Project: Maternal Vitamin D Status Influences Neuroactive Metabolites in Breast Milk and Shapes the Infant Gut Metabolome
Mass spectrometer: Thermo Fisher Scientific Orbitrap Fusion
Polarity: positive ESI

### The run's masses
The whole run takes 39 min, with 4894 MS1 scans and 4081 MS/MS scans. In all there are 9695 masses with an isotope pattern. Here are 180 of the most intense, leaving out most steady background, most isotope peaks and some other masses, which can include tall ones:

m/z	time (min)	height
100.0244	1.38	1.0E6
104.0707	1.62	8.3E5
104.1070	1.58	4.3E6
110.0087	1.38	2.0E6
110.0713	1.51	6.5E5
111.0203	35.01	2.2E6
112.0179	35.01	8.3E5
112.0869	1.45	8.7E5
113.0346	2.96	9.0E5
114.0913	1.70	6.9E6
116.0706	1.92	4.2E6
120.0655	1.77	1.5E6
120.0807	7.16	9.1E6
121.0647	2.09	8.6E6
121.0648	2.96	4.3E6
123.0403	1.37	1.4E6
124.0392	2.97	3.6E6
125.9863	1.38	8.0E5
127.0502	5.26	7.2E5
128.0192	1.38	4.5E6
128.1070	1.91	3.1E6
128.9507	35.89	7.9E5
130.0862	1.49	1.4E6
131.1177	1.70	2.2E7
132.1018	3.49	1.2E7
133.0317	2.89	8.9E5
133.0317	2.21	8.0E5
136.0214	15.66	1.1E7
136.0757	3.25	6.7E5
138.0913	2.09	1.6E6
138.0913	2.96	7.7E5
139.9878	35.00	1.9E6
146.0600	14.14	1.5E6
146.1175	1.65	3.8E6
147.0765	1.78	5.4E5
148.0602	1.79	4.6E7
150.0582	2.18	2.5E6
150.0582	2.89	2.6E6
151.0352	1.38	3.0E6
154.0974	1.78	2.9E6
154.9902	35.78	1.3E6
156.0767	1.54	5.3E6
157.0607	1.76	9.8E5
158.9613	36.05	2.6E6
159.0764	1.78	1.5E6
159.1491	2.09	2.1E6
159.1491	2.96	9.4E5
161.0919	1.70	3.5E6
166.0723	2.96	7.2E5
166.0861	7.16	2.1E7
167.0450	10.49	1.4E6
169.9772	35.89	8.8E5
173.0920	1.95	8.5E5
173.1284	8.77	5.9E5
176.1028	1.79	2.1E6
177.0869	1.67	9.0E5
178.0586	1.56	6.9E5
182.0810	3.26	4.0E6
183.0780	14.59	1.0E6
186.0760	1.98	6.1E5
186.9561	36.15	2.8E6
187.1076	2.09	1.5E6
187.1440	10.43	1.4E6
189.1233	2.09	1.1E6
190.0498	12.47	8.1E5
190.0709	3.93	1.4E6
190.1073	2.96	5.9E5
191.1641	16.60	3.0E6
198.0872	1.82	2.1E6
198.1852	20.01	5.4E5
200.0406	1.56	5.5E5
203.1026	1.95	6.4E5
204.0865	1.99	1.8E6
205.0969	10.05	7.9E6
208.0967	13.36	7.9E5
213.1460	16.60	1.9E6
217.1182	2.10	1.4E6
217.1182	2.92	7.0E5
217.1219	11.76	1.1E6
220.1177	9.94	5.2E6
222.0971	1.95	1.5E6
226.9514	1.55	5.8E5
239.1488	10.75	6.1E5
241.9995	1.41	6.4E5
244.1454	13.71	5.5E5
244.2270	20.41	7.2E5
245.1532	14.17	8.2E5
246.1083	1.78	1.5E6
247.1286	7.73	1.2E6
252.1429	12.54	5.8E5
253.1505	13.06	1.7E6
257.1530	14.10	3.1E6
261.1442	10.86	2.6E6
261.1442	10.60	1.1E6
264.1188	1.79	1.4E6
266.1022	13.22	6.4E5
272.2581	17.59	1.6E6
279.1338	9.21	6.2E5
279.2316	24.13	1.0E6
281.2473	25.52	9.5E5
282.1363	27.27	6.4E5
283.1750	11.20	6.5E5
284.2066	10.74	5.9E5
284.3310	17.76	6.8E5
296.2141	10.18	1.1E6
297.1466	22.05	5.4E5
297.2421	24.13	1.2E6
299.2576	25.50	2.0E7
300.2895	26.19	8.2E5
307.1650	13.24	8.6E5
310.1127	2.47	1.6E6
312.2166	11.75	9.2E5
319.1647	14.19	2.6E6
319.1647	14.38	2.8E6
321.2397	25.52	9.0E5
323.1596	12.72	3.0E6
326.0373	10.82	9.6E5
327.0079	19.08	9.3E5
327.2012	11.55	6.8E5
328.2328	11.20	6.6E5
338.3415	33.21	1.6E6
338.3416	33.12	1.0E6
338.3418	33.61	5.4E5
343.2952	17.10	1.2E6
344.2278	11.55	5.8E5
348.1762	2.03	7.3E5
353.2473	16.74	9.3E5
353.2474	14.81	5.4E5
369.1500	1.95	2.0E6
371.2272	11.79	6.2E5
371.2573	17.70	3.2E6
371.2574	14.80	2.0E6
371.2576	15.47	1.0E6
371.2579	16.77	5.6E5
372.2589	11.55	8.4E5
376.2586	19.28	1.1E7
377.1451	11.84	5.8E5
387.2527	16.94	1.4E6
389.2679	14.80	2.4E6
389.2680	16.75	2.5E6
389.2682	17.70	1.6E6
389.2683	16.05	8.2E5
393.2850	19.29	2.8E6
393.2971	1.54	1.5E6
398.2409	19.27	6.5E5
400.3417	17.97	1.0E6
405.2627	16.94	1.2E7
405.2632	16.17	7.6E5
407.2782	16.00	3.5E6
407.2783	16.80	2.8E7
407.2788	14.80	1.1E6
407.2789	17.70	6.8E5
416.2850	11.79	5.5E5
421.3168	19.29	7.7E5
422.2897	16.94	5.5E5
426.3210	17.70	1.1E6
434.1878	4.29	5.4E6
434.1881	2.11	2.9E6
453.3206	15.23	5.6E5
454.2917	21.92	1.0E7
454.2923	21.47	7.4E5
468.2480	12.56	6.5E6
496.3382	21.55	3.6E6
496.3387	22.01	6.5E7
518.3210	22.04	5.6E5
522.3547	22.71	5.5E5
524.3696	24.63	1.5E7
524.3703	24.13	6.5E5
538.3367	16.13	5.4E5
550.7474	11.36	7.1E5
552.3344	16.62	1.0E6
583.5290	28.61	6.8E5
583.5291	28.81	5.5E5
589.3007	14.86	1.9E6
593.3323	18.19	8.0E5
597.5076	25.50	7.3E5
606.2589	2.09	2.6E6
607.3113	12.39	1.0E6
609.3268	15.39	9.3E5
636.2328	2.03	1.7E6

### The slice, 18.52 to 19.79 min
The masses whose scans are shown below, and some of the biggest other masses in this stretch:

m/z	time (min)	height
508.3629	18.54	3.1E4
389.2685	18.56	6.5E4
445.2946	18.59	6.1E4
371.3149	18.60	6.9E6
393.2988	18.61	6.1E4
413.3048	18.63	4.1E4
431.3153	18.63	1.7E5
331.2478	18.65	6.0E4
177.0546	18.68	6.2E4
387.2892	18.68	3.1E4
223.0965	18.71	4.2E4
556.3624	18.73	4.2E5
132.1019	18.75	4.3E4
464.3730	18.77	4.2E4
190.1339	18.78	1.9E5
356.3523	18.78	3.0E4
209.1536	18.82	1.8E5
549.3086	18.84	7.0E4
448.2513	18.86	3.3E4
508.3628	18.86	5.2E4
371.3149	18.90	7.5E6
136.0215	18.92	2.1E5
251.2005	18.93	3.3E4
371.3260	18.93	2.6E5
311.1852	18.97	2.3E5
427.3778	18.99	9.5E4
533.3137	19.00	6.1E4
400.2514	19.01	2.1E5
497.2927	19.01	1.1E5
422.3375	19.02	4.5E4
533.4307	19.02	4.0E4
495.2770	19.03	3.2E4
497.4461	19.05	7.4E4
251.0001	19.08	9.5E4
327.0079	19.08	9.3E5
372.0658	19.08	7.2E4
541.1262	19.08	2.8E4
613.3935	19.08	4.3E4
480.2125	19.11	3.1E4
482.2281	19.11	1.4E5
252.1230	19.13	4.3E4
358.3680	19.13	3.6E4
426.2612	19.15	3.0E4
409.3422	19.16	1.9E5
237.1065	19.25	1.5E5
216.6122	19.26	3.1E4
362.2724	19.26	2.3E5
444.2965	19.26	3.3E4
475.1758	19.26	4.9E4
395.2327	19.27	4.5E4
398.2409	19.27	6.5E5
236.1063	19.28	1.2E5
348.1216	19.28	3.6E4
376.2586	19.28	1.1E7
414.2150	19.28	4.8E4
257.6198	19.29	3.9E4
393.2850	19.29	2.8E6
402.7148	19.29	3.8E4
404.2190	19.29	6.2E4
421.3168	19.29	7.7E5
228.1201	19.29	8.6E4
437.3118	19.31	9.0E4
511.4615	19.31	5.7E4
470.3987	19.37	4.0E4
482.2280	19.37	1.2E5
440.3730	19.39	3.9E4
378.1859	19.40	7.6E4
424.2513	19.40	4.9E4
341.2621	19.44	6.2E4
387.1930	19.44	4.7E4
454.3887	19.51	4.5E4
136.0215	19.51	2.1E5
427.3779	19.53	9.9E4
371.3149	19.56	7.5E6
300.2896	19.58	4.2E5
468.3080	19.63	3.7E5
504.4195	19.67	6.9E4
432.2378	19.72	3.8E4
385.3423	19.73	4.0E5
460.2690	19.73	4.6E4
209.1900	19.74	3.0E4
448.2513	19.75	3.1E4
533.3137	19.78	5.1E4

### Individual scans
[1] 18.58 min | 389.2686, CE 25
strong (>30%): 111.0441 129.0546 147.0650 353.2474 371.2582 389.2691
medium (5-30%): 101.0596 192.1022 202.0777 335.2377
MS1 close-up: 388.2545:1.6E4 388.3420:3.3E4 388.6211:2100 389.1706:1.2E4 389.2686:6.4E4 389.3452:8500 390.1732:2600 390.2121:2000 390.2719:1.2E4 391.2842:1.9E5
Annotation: The ion is C24H37O4+.
Peak assignments:
  101.0596 C5H9O2+
  111.0441 C6H7O2+
  129.0546 C6H9O3+
  147.0650 C6H11O4+
  335.2377 C24H31O+ (3 H2O lost)
  353.2474 C24H33O2+ (2 H2O lost)
  371.2582 C24H35O3+ (H2O lost)
  389.2691 C24H37O4+ (precursor)

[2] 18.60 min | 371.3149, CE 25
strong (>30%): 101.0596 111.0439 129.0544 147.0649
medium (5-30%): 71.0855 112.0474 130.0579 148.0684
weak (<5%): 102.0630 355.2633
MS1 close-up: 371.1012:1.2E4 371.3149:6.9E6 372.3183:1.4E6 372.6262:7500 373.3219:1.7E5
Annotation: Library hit: Di(2-ethylhexyl) adipate; C22H42O4; [M+H]+; CCCCC(CC)COC(=O)CCCCC(=O)OCC(CC)CCCC. No standard was run, so an isomer is possible.
Peak assignments:
  71.0855 C5H11+
  101.0596 C5H9O2+
  111.0439 C6H7O2+
  129.0544 C6H9O3+
  147.0649 C6H11O4+

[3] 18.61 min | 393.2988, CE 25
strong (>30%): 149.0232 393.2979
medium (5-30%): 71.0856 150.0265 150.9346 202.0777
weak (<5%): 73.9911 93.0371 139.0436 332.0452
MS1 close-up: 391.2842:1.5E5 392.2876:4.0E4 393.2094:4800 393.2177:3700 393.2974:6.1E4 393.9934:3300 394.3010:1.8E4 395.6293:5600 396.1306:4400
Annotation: The ion is C22H42NaO4+. This ion alone may not settle the call.

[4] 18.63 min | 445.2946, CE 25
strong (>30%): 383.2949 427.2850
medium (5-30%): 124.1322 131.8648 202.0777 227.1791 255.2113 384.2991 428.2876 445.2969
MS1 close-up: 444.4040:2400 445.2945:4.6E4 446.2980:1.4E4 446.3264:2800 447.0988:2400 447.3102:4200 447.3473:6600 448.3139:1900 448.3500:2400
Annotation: Best ion formula, uncertain: C27H41O5+.
Peak assignments:
  227.1791 C17H23+
  255.2113 C19H27+ (C8H14O5 lost)
  383.2949 C26H39O2+ (CH2O3 lost)
  427.2850 C27H39O4+ (H2O lost)
  445.2969 C27H41O5+ (precursor)

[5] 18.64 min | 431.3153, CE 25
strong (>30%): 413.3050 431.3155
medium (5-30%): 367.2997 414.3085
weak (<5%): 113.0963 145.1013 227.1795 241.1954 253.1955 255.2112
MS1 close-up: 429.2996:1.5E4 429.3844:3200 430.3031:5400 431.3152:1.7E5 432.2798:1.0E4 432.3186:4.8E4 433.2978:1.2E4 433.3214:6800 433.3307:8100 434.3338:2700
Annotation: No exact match. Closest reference: trihydroxycholestanoic acid, CC(CCCC(C)C1CCC2C3C(O)CC4CC(O)CCC4(C)C3CC(O)C12C)C(=O)O ([M+H-2H2O]+ 415.3207), shifted by +15.9949 (+O). (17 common, 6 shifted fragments) Ion formula C27H43O4+. The scaffold is a hypothesis.
Peak assignments:
  145.1013 C11H13+
  227.1795 C17H23+
  241.1954 C18H25+ (C9H18O4 lost)
  253.1955 C19H25+ (C8H18O4 lost)
  255.2112 C19H27+ (C8H16O4 lost)
  413.3050 C27H41O3+ (H2O lost)
  431.3155 C27H43O4+ (precursor)

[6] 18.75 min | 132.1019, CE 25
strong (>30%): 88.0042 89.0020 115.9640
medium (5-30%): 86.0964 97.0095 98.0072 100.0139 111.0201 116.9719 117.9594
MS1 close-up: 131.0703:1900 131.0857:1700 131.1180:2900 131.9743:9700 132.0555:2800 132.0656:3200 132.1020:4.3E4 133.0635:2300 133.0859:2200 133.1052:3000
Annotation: C6H14NO2+; most likely C6H13NO2 as [M+H]+. No structure assigned. Much of the strong signal is not assigned to this ion.

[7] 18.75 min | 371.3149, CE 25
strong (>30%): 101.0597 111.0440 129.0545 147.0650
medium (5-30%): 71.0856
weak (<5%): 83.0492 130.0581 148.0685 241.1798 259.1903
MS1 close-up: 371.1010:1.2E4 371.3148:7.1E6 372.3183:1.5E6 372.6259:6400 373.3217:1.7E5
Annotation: [M+H]+ of Di(2-ethylhexyl) adipate (C22H42O4); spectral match. CCCCC(CC)COC(=O)CCCCC(=O)OCC(CC)CCCC.
Peak assignments:
  71.0856 C5H11+
  83.0492 C5H7O+
  101.0597 C5H9O2+
  111.0440 C6H7O2+
  129.0545 C6H9O3+
  147.0650 C6H11O4+
  241.1798 C14H25O3+ from *C(=O)CCCCC(=O)OCC(CC)CCCC
  259.1903 C14H27O4+ from *OC(=O)CCCCC(=O)OCC(CC)CCCC

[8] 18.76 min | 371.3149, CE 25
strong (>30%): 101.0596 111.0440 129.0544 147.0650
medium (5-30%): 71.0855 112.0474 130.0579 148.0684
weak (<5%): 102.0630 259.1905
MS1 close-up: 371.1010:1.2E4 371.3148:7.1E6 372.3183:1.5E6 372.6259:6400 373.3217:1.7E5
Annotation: Di(2-ethylhexyl) adipate, C22H42O4, [M+H]+, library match (level 2). SMILES CCCCC(CC)COC(=O)CCCCC(=O)OCC(CC)CCCC.
Peak assignments:
  71.0855 C5H11+
  101.0596 C5H9O2+
  111.0440 C6H7O2+
  129.0544 C6H9O3+
  147.0650 C6H11O4+
  259.1905 C14H27O4+ from *OC(=O)CCCCC(=O)OCC(CC)CCCC

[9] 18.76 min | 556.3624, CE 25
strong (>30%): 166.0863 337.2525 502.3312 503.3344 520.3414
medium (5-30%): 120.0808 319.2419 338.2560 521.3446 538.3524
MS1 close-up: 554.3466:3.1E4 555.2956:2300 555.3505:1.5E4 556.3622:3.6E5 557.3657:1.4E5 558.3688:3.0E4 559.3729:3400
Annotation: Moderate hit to Phe-CA, c1ccccc1CC(NC(=O)CCC(C)C1CCC2C3C(O)CC4CC(O)CCC4(C)C3CC(O)C12C)C(=O)O; C33H49NO6 as [M+H]+. The formula is firmer than the structure.
Peak assignments:
  120.0808 C8H10N+
  166.0863 C9H12NO2+
  319.2419 C24H31+
  337.2525 C24H33O+
  502.3312 C33H44NO3+ (3 H2O lost)
  520.3414 C33H46NO4+ (2 H2O lost)

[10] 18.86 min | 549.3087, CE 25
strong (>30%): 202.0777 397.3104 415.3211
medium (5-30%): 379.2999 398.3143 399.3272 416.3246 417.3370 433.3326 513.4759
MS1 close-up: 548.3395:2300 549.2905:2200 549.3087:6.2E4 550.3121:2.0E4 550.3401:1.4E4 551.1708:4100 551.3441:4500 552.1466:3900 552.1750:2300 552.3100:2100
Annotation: Best ion formula, uncertain: C27H49O9S+.

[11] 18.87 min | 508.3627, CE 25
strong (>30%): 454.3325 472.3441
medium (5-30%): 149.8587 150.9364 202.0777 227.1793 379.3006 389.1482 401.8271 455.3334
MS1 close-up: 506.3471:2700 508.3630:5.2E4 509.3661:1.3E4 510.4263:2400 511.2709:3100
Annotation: C29H50NO6+; most likely C29H49NO6 as [M+H]+. No structure assigned. Likely class: Steroids and steroid derivatives.
Peak assignments:
  227.1793 C17H23+
  379.3006 C27H39O+
  454.3325 C29H44NO3+ (3 H2O lost)

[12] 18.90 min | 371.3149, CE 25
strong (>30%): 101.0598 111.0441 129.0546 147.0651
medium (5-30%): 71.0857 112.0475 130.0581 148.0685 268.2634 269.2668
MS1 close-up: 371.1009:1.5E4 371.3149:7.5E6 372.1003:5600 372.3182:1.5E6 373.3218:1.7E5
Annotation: C22H42O4, [M+H]+: Di(2-ethylhexyl) adipate or an isomer (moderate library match). CCCCC(CC)COC(=O)CCCCC(=O)OCC(CC)CCCC.
Peak assignments:
  71.0857 C5H11+
  101.0598 C5H9O2+
  111.0441 C6H7O2+
  129.0546 C6H9O3+
  147.0651 C6H11O4+

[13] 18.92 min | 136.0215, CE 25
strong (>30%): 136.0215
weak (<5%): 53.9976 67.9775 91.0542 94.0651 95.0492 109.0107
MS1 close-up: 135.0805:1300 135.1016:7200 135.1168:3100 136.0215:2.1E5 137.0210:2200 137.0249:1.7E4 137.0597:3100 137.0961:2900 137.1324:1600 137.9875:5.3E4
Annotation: The ion is C7H6NS+.
Peak assignments:
  109.0107 C6H5S+ (HCN lost)
  136.0215 C7H6NS+ (precursor)

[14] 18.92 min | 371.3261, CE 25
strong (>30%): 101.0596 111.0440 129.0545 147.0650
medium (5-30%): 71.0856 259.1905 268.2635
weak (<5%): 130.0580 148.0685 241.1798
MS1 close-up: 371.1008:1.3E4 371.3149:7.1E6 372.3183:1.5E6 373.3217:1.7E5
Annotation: Best ion formula, uncertain: C21H43N2O3+. The call may need more than this one scan. The spectrum may be mixed.
Peak assignments:
  71.0856 C5H11+
  101.0596 C5H9O2+
  111.0440 C6H7O2+
  129.0545 C6H9O3+
  268.2635 C17H34NO+ (C4H9NO2 lost)

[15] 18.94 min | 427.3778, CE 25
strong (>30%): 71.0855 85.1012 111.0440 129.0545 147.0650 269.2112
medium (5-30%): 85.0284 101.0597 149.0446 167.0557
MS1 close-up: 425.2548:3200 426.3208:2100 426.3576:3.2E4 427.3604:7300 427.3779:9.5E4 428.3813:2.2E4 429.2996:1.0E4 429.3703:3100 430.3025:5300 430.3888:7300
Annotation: C26H51O4+; most likely C26H50O4 as [M+H]+. No structure assigned.
Peak assignments:
  71.0855 C5H11+
  85.0284 C4H5O2+
  85.1012 C6H13+
  101.0597 C5H9O2+
  111.0440 C6H7O2+
  129.0545 C6H9O3+
  147.0650 C6H11O4+
  269.2112 C16H29O3+ (C10H22O lost)
Ranked candidates for C26H50O4 [M+H]+:
  bis(8-methylnonyl) hexanedioate, CC(C)CCCCCCCOC(=O)CCCCC(=O)OCCCCCCCC(C)C, p=0.21
  didecyl hexanedioate, CCCCCCCCCCOC(=O)CCCCC(=O)OCCCCCCCCCC, p=0.05
  CC(C)CCCC(C)CCOC(=O)CCCCC(=O)OCCC(C)CCCC(C)C (in silico), p=0.04
  bis(5-methyl-2-propan-2-ylhexyl) hexanedioate, CC(C)CCC(COC(=O)CCCCC(=O)OCC(CCC(C)C)C(C)C)C(C)C, p=0.04
  bis(2-ethyloctyl) hexanedioate, CCCCCCC(CC)COC(=O)CCCCC(=O)OCC(CC)CCCCCC, p=0.04
  other, p=0.62

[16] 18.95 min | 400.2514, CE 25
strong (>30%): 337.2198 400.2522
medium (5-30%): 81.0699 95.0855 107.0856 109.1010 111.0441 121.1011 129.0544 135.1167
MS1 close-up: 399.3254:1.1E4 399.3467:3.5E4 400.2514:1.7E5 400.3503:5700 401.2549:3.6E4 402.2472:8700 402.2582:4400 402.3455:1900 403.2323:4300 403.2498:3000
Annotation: Best ion formula, uncertain: C21H38NO4S+. The call may need more than this one scan.
Peak assignments:
  81.0699 C6H9+
  95.0855 C7H11+
  107.0856 C8H11+
  109.1010 C8H13+
  111.0441 C6H7O2+
  121.1011 C9H13+
  129.0544 C6H9O3+
  135.1167 C10H15+
  337.2198 C20H33O2S+ (CH5NO2 lost)
  400.2522 C21H38NO4S+ (precursor)

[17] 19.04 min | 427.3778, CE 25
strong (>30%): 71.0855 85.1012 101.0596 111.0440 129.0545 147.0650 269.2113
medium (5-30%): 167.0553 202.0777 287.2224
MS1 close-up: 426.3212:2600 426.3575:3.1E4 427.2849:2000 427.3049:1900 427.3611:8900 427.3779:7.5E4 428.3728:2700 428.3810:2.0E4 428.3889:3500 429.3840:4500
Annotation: C26H51O4+; most likely C26H50O4 as [M+H]+. No structure assigned.
Peak assignments:
  71.0855 C5H11+
  85.1012 C6H13+
  101.0596 C5H9O2+
  111.0440 C6H7O2+
  129.0545 C6H9O3+
  147.0650 C6H11O4+
  269.2113 C16H29O3+ (C10H22O lost)
  287.2224 C16H31O4+ (C10H20 lost)
Ranked candidates for C26H50O4 [M+H]+:
  bis(8-methylnonyl) hexanedioate, CC(C)CCCCCCCOC(=O)CCCCC(=O)OCCCCCCCC(C)C, p=0.21
  didecyl hexanedioate, CCCCCCCCCCOC(=O)CCCCC(=O)OCCCCCCCCCC, p=0.05
  CC(C)CCCC(C)CCOC(=O)CCCCC(=O)OCCC(C)CCCC(C)C (in silico), p=0.04
  bis(5-methyl-2-propan-2-ylhexyl) hexanedioate, CC(C)CCC(COC(=O)CCCCC(=O)OCC(CCC(C)C)C(C)C)C(C)C, p=0.04
  bis(2-ethyloctyl) hexanedioate, CCCCCCC(CC)COC(=O)CCCCC(=O)OCC(CC)CCCCCC, p=0.04
  other, p=0.62

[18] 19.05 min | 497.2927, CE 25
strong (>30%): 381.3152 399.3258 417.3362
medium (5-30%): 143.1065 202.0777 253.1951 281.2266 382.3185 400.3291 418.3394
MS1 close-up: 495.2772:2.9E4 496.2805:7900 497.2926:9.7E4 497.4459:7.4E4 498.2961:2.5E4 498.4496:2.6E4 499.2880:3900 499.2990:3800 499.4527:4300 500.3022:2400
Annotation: The ion is C27H45O6S+.
Peak assignments:
  143.1065 C8H15O2+
  253.1951 C19H25+
  281.2266 C21H29+
  399.3258 C27H43O2+ (H2O4S lost)
  417.3362 C27H45O3+ (SO3 lost)

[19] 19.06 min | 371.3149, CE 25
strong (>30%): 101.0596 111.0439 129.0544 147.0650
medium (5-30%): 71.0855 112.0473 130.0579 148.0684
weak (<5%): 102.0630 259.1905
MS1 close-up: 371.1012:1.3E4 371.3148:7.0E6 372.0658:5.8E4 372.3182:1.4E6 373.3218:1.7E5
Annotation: Formula C22H42O4, ion [M+H]+. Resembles Di(2-ethylhexyl) adipate (CCCCC(CC)COC(=O)CCCCC(=O)OCC(CC)CCCC) but not peak for peak; possibly an isomer.
Peak assignments:
  71.0855 C5H11+
  101.0596 C5H9O2+
  111.0439 C6H7O2+
  129.0544 C6H9O3+
  147.0650 C6H11O4+
  259.1905 C14H27O4+ (C8H16 lost)

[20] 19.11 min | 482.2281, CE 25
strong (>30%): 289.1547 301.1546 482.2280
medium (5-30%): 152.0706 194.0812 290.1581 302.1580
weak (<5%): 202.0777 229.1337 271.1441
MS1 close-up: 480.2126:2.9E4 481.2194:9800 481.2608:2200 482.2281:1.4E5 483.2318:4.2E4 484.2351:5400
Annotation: C26H32N3O6+; most likely C26H31N3O6 as [M+H]+. No structure assigned.
Peak assignments:
  152.0706 C8H10NO2+
  194.0812 C10H12NO3+
  289.1547 C16H21N2O3+ (C10H11NO3 lost)
  301.1546 C17H21N2O3+ (C9H11NO3 lost)
  482.2280 C26H32N3O6+ (precursor)

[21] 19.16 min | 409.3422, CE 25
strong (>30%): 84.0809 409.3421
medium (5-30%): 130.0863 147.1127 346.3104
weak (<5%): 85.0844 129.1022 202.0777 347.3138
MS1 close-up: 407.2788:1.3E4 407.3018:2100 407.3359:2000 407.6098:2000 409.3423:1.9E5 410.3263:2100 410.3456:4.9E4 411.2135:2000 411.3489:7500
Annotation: C24H45N2O3+; most likely C24H44N2O3 as [M+H]+. No structure assigned.
Peak assignments:
  84.0809 C5H10N+
  129.1022 C6H13N2O+
  130.0863 C6H12NO2+
  147.1127 C6H15N2O2+
  346.3104 C23H40NO+ (CH5NO2 lost)
  409.3421 C24H45N2O3+ (precursor)

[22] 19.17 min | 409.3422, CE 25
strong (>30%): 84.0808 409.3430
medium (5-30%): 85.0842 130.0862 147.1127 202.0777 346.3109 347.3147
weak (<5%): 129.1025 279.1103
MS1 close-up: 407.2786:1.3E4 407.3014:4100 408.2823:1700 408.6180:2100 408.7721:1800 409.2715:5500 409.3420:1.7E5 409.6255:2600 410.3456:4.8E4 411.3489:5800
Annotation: C24H45N2O3+; most likely C24H44N2O3 as [M+H]+. No structure assigned.
Peak assignments:
  84.0808 C5H10N+
  129.1025 C6H13N2O+
  130.0862 C6H12NO2+
  147.1127 C6H15N2O2+
  346.3109 C23H40NO+ (CH5NO2 lost)
  409.3430 C24H45N2O3+ (precursor)

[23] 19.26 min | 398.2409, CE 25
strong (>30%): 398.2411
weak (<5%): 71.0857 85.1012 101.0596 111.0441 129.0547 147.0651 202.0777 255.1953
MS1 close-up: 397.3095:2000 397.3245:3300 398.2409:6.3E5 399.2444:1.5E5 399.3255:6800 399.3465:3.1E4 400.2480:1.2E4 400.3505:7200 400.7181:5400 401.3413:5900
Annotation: Tentatively CC(C)(C)C(=O)Nc1cc(NC(=O)C(C)(C)C)cc(NC(=O)C(C)(C)C)c1 (C21H33N3O3, [M+Na]+). This ion alone may not settle the call.
Peak assignments:
  71.0857 C5H11+
  85.1012 C6H13+
  101.0596 C5H9O2+
  111.0441 C6H7O2+
  129.0547 C6H9O3+
  255.1953 C15H27O3+ (C6H6N3Na lost)
  398.2411 C21H33N3NaO3+ (precursor)

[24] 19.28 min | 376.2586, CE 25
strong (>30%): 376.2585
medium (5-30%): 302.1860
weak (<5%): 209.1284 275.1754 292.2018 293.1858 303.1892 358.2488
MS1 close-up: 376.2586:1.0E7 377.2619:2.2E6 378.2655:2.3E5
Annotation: Comes out with scan 23, and the two masses fit one molecule, C21H33N3O3, as [M+Na]+ there and [M+H]+ here. So this ion is probably C21H34N3O3+.
Peak assignments:
  209.1284 C11H17N2O2+ (C10H17NO lost)
  275.1754 C16H23N2O2+ (C5H11NO lost)
  292.2018 C16H26N3O2+ (C5H8O lost)
  293.1858 C16H25N2O3+ (C5H9N lost)
  302.1860 C17H24N3O2+ (C4H10O lost)
  358.2488 C21H32N3O2+ (H2O lost)
  376.2585 C21H34N3O3+ (precursor)

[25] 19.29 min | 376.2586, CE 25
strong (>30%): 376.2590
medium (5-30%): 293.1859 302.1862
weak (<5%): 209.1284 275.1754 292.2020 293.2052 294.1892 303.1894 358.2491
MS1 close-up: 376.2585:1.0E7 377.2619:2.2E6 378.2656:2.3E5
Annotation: Appears at about the same time as scan 23, and the two masses fit one molecule, C21H33N3O3, as [M+Na]+ there and [M+H]+ here. That would make the ion C21H34N3O3+.
Peak assignments:
  209.1284 C11H17N2O2+ (C10H17NO lost)
  275.1754 C16H23N2O2+ (C5H11NO lost)
  292.2020 C16H26N3O2+ (C5H8O lost)
  293.1859 C16H25N2O3+ (C5H9N lost)
  302.1862 C17H24N3O2+ (C4H10O lost)
  358.2491 C21H32N3O2+ (H2O lost)
  376.2590 C21H34N3O3+ (precursor)
Ranked candidates for C21H33N3O3 [M+H]+:
  CC(C)(C)C(=O)Nc1cc(NC(=O)C(C)(C)C)cc(NC(=O)C(C)(C)C)c1, p=0.58
  other, p=0.42

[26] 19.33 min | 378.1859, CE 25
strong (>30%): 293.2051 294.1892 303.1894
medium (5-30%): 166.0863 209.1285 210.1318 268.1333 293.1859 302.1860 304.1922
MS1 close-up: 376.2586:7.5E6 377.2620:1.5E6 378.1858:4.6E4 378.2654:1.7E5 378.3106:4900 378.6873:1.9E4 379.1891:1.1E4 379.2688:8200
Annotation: Low-mass fragments fit 166.0863 C9H12NO2+. No confident formula. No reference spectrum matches. The spectrum may be mixed.

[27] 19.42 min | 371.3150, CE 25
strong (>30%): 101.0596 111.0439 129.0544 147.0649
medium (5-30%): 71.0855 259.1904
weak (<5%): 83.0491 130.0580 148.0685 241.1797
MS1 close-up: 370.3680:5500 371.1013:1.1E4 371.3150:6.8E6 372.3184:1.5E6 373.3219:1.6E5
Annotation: C22H42O4, seen as [M+H]+. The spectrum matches Di(2-ethylhexyl) adipate, CCCCC(CC)COC(=O)CCCCC(=O)OCC(CC)CCCC (MSI level 2). A positional isomer or stereoisomer could give the same spectrum.
Peak assignments:
  71.0855 C5H11+
  83.0491 C5H7O+
  101.0596 C5H9O2+
  111.0439 C6H7O2+
  129.0544 C6H9O3+
  147.0649 C6H11O4+
  241.1797 C14H25O3+ from *C(=O)CCCCC(=O)OCC(CC)CCCC
  259.1904 C14H27O4+ from *OC(=O)CCCCC(=O)OCC(CC)CCCC

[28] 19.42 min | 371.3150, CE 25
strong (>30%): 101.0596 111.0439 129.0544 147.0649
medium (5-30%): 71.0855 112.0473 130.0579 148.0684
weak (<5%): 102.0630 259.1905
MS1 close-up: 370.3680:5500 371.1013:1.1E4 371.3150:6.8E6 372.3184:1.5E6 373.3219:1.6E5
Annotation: Level 2: Di(2-ethylhexyl) adipate | C22H42O4 | [M+H]+ | CCCCC(CC)COC(=O)CCCCC(=O)OCC(CC)CCCC.
Peak assignments:
  71.0855 C5H11+
  101.0596 C5H9O2+
  111.0439 C6H7O2+
  129.0544 C6H9O3+
  147.0649 C6H11O4+
  259.1905 C14H27O4+ from *OC(=O)CCCCC(=O)OCC(CC)CCCC

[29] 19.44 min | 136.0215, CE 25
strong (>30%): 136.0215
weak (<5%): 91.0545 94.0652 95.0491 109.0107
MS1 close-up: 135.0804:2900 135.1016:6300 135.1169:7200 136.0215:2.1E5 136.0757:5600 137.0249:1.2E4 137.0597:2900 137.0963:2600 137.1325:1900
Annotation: The ion is C7H6NS+.
Peak assignments:
  109.0107 C6H5S+ (HCN lost)
  136.0215 C7H6NS+ (precursor)

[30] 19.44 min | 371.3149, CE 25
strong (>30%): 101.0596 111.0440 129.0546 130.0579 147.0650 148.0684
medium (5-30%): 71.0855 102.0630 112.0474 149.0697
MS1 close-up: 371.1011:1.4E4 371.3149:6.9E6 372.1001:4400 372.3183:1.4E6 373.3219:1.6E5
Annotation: Tentative: Di(2-ethylhexyl) adipate (C22H42O4, [M+H]+), CCCCC(CC)COC(=O)CCCCC(=O)OCC(CC)CCCC, or a close isomer.
Peak assignments:
  71.0855 C5H11+
  101.0596 C5H9O2+
  111.0440 C6H7O2+
  129.0546 C6H9O3+
  147.0650 C6H11O4+

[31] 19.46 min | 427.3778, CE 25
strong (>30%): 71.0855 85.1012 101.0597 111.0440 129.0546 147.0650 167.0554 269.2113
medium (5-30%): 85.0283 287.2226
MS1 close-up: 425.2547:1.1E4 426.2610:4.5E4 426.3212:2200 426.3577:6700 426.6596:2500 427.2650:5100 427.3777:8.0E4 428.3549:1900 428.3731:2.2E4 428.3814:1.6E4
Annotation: C26H51O4+; most likely C26H50O4 as [M+H]+. No structure assigned. Likely class: Fatty Acyls.
Peak assignments:
  71.0855 C5H11+
  85.0283 C4H5O2+
  85.1012 C6H13+
  101.0597 C5H9O2+
  111.0440 C6H7O2+
  129.0546 C6H9O3+
  147.0650 C6H11O4+
  269.2113 C16H29O3+ (C10H22O lost)
  287.2226 C16H31O4+ (C10H20 lost)
Ranked candidates for C26H50O4 [M+H]+:
  bis(8-methylnonyl) hexanedioate, CC(C)CCCCCCCOC(=O)CCCCC(=O)OCCCCCCCC(C)C, p=0.20
  didecyl hexanedioate, CCCCCCCCCCOC(=O)CCCCC(=O)OCCCCCCCCCC, p=0.05
  CC(C)CCCC(C)CCOC(=O)CCCCC(=O)OCCC(C)CCCC(C)C (in silico), p=0.04
  bis(5-methyl-2-propan-2-ylhexyl) hexanedioate, CC(C)CCC(COC(=O)CCCCC(=O)OCC(CCC(C)C)C(C)C)C(C)C, p=0.04
  bis(2-ethyloctyl) hexanedioate, CCCCCCC(CC)COC(=O)CCCCC(=O)OCC(CC)CCCCCC, p=0.04
  other, p=0.63

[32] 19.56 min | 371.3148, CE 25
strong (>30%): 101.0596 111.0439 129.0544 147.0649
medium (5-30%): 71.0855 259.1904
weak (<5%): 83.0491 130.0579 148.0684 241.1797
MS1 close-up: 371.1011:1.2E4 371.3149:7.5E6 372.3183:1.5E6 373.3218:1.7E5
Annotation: C22H42O4, seen as [M+H]+. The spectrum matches Di(2-ethylhexyl) adipate, CCCCC(CC)COC(=O)CCCCC(=O)OCC(CC)CCCC (MSI level 2).
Peak assignments:
  71.0855 C5H11+
  83.0491 C5H7O+
  101.0596 C5H9O2+
  111.0439 C6H7O2+
  129.0544 C6H9O3+
  147.0649 C6H11O4+
  241.1797 C14H25O3+ from *C(=O)CCCCC(=O)OCC(CC)CCCC
  259.1904 C14H27O4+ from *OC(=O)CCCCC(=O)OCC(CC)CCCC

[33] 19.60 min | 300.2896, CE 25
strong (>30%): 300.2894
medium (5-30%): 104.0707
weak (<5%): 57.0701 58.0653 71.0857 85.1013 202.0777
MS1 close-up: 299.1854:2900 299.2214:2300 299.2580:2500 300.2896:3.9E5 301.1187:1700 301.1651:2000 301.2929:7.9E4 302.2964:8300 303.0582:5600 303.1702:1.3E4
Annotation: The ion is C18H38NO2+.
Peak assignments:
  57.0701 C4H9+
  58.0653 C3H8N+
  71.0857 C5H11+
  85.1013 C6H13+
  104.0707 C4H10NO2+ (C14H28 lost)
  300.2894 C18H38NO2+ (precursor)
Ranked candidates:
  laurcetium, CCCCCCCCCCCC[N+](C)(C)CC(=O)OCC as [M]+, p=0.06
  carboxymethyl-dimethyl-tetradecylazanium, CCCCCCCCCCCCCC[N+](C)(C)CC(=O)O as [M+H]+, p=0.04
  other, p=0.90

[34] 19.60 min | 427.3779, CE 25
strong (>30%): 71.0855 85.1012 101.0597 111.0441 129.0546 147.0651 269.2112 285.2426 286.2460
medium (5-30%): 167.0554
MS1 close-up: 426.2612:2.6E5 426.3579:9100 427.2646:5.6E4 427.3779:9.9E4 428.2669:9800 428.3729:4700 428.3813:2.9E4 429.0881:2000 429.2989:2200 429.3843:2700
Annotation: Best ion formula, uncertain: C26H51O4+.
Peak assignments:
  71.0855 C5H11+
  85.1012 C6H13+
  101.0597 C5H9O2+
  111.0441 C6H7O2+
  129.0546 C6H9O3+
  147.0651 C6H11O4+
  269.2112 C16H29O3+ (C10H22O lost)
  285.2426 C17H33O3+ (C9H18O lost)

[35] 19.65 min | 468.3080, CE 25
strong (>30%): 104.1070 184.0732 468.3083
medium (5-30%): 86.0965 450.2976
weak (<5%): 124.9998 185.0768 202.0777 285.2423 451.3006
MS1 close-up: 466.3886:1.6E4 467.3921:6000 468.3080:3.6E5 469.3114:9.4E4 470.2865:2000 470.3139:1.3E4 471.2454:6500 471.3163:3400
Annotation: lysophosphatidylcholine; LPC 14:0; C22H46NO7P; [M+H]+.
Peak assignments:
  86.0965 C5H12N+
  104.1070 C5H14NO+
  184.0732 C5H15NO4P+
  450.2976 C22H45NO6P+ (H2O lost)
  468.3083 C22H47NO7P+ (precursor)

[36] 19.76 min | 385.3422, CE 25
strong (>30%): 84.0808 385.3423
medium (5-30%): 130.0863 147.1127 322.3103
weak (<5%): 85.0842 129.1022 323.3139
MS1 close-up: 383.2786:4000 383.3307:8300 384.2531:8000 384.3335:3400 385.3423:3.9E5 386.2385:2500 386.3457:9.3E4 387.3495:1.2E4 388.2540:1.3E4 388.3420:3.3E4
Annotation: C22H45N2O3+; most likely C22H44N2O3 as [M+H]+. No structure assigned.
Peak assignments:
  84.0808 C5H10N+
  130.0863 C6H12NO2+
  147.1127 C6H15N2O2+
  322.3103 C21H40NO+ (CH5NO2 lost)
  385.3423 C22H45N2O3+ (precursor)
Ranked candidates for C22H44N2O3 [M+H]+:
  2-amino-6-(hexadecanoylamino)hexanoic acid, CCCCCCCCCCCCCCCC(=O)NCCCCC(N)C(=O)O, p=0.18
  Lys-C16:0, CCCCCCCCCCCCCCCC(=O)NC(CCCCN)C(=O)O, p=0.12
  other, p=0.70

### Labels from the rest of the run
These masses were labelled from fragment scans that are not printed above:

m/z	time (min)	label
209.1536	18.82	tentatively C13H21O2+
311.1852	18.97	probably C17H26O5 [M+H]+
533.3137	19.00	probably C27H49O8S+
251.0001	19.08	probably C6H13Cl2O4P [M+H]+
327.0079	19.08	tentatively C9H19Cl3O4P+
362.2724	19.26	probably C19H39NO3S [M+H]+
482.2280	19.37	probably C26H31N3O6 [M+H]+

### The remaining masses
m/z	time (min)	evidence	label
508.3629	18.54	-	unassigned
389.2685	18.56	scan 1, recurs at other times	C24H37O4+ (perhaps background, or a peak's tail)
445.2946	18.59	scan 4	tentatively C27H41O5+
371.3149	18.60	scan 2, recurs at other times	putatively Di(2-ethylhexyl) adipate, C22H42O4 [M+H]+, usually a lab contaminant (perhaps background, or a peak's tail)
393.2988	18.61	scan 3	probably C22H42NaO4+
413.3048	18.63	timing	probably an in-source fragment of the molecule that gives 431.3153 (C27H43O4+)
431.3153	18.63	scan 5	C27H43O4+
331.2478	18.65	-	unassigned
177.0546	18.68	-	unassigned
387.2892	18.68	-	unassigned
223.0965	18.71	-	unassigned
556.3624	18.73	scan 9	tentatively Phe-CA or an isomer, C33H49NO6 [M+H]+
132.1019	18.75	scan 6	probably C6H13NO2 [M+H]+ (the spectrum may be mixed)
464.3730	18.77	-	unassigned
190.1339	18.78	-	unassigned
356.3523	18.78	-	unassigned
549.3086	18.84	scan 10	tentatively C27H49O9S+
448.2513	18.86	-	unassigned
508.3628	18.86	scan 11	probably C29H49NO6 [M+H]+
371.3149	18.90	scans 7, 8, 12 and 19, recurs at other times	putatively Di(2-ethylhexyl) adipate, C22H42O4 [M+H]+, usually a lab contaminant (perhaps background, or a peak's tail)
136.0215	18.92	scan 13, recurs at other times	C7H6NS+ (perhaps background, or a peak's tail)
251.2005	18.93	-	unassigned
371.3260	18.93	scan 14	tentatively C21H43N2O3+ (the spectrum may be mixed)
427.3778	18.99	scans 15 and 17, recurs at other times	probably C26H50O4 [M+H]+ (perhaps background, or a peak's tail)
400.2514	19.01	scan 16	tentatively C21H38NO4S+
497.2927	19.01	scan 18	C27H45O6S+
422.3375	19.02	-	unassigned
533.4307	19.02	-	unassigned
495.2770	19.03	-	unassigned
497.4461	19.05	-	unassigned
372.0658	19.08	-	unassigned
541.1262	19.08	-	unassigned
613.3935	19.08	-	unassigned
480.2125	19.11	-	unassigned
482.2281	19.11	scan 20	probably C26H31N3O6 [M+H]+
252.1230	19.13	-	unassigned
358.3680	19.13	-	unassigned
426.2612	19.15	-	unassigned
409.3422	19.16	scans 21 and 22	probably C24H44N2O3 [M+H]+
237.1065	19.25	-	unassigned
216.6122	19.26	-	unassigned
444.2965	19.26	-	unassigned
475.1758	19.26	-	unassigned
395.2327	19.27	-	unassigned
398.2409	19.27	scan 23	tentatively CC(C)(C)C(=O)Nc1cc(NC(=O)C(C)(C)C)cc(NC(=O)C(C)(C)C)c1, C21H33N3O3 [M+Na]+, usually a lab contaminant
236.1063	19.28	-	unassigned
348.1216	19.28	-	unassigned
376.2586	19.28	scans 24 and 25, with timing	probably [M+H]+ of the molecule that gives 398.2409 (C21H33N3O3), usually a lab contaminant
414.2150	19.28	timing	probably [M+K]+ of the molecule that gives 398.2409 (C21H33N3O3), usually a lab contaminant
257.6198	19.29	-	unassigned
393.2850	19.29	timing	probably [M+NH4]+ of the molecule that gives 398.2409 (C21H33N3O3), usually a lab contaminant
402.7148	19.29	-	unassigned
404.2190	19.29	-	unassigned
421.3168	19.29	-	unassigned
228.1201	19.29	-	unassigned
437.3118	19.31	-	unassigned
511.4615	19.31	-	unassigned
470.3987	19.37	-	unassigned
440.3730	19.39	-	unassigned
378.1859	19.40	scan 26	unassigned
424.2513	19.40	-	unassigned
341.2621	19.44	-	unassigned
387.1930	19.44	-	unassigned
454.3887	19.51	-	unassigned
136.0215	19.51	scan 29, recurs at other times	C7H6NS+ (perhaps background, or a peak's tail)
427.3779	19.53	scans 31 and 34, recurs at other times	probably C26H50O4 [M+H]+ (perhaps background, or a peak's tail)
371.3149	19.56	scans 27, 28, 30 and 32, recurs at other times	putatively Di(2-ethylhexyl) adipate, C22H42O4 [M+H]+, usually a lab contaminant (perhaps background, or a peak's tail)
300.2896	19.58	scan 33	C18H38NO2+
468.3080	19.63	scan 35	LPC 14:0, C22H46NO7P [M+H]+
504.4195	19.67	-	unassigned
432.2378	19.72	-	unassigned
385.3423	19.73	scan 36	probably C22H44N2O3 [M+H]+
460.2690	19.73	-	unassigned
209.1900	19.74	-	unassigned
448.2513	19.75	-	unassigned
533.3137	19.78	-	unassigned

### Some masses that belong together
- At 19.27 min, 4 masses probably come from one molecule, tentatively CC(C)(C)C(=O)Nc1cc(NC(=O)C(C)(C)C)cc(NC(=O)C(C)(C)C)c1 (C21H33N3O3), usually a lab contaminant: 398.2409 [M+Na]+, 376.2586 [M+H]+, 393.2850 [M+NH4]+ and 414.2150 [M+K]+.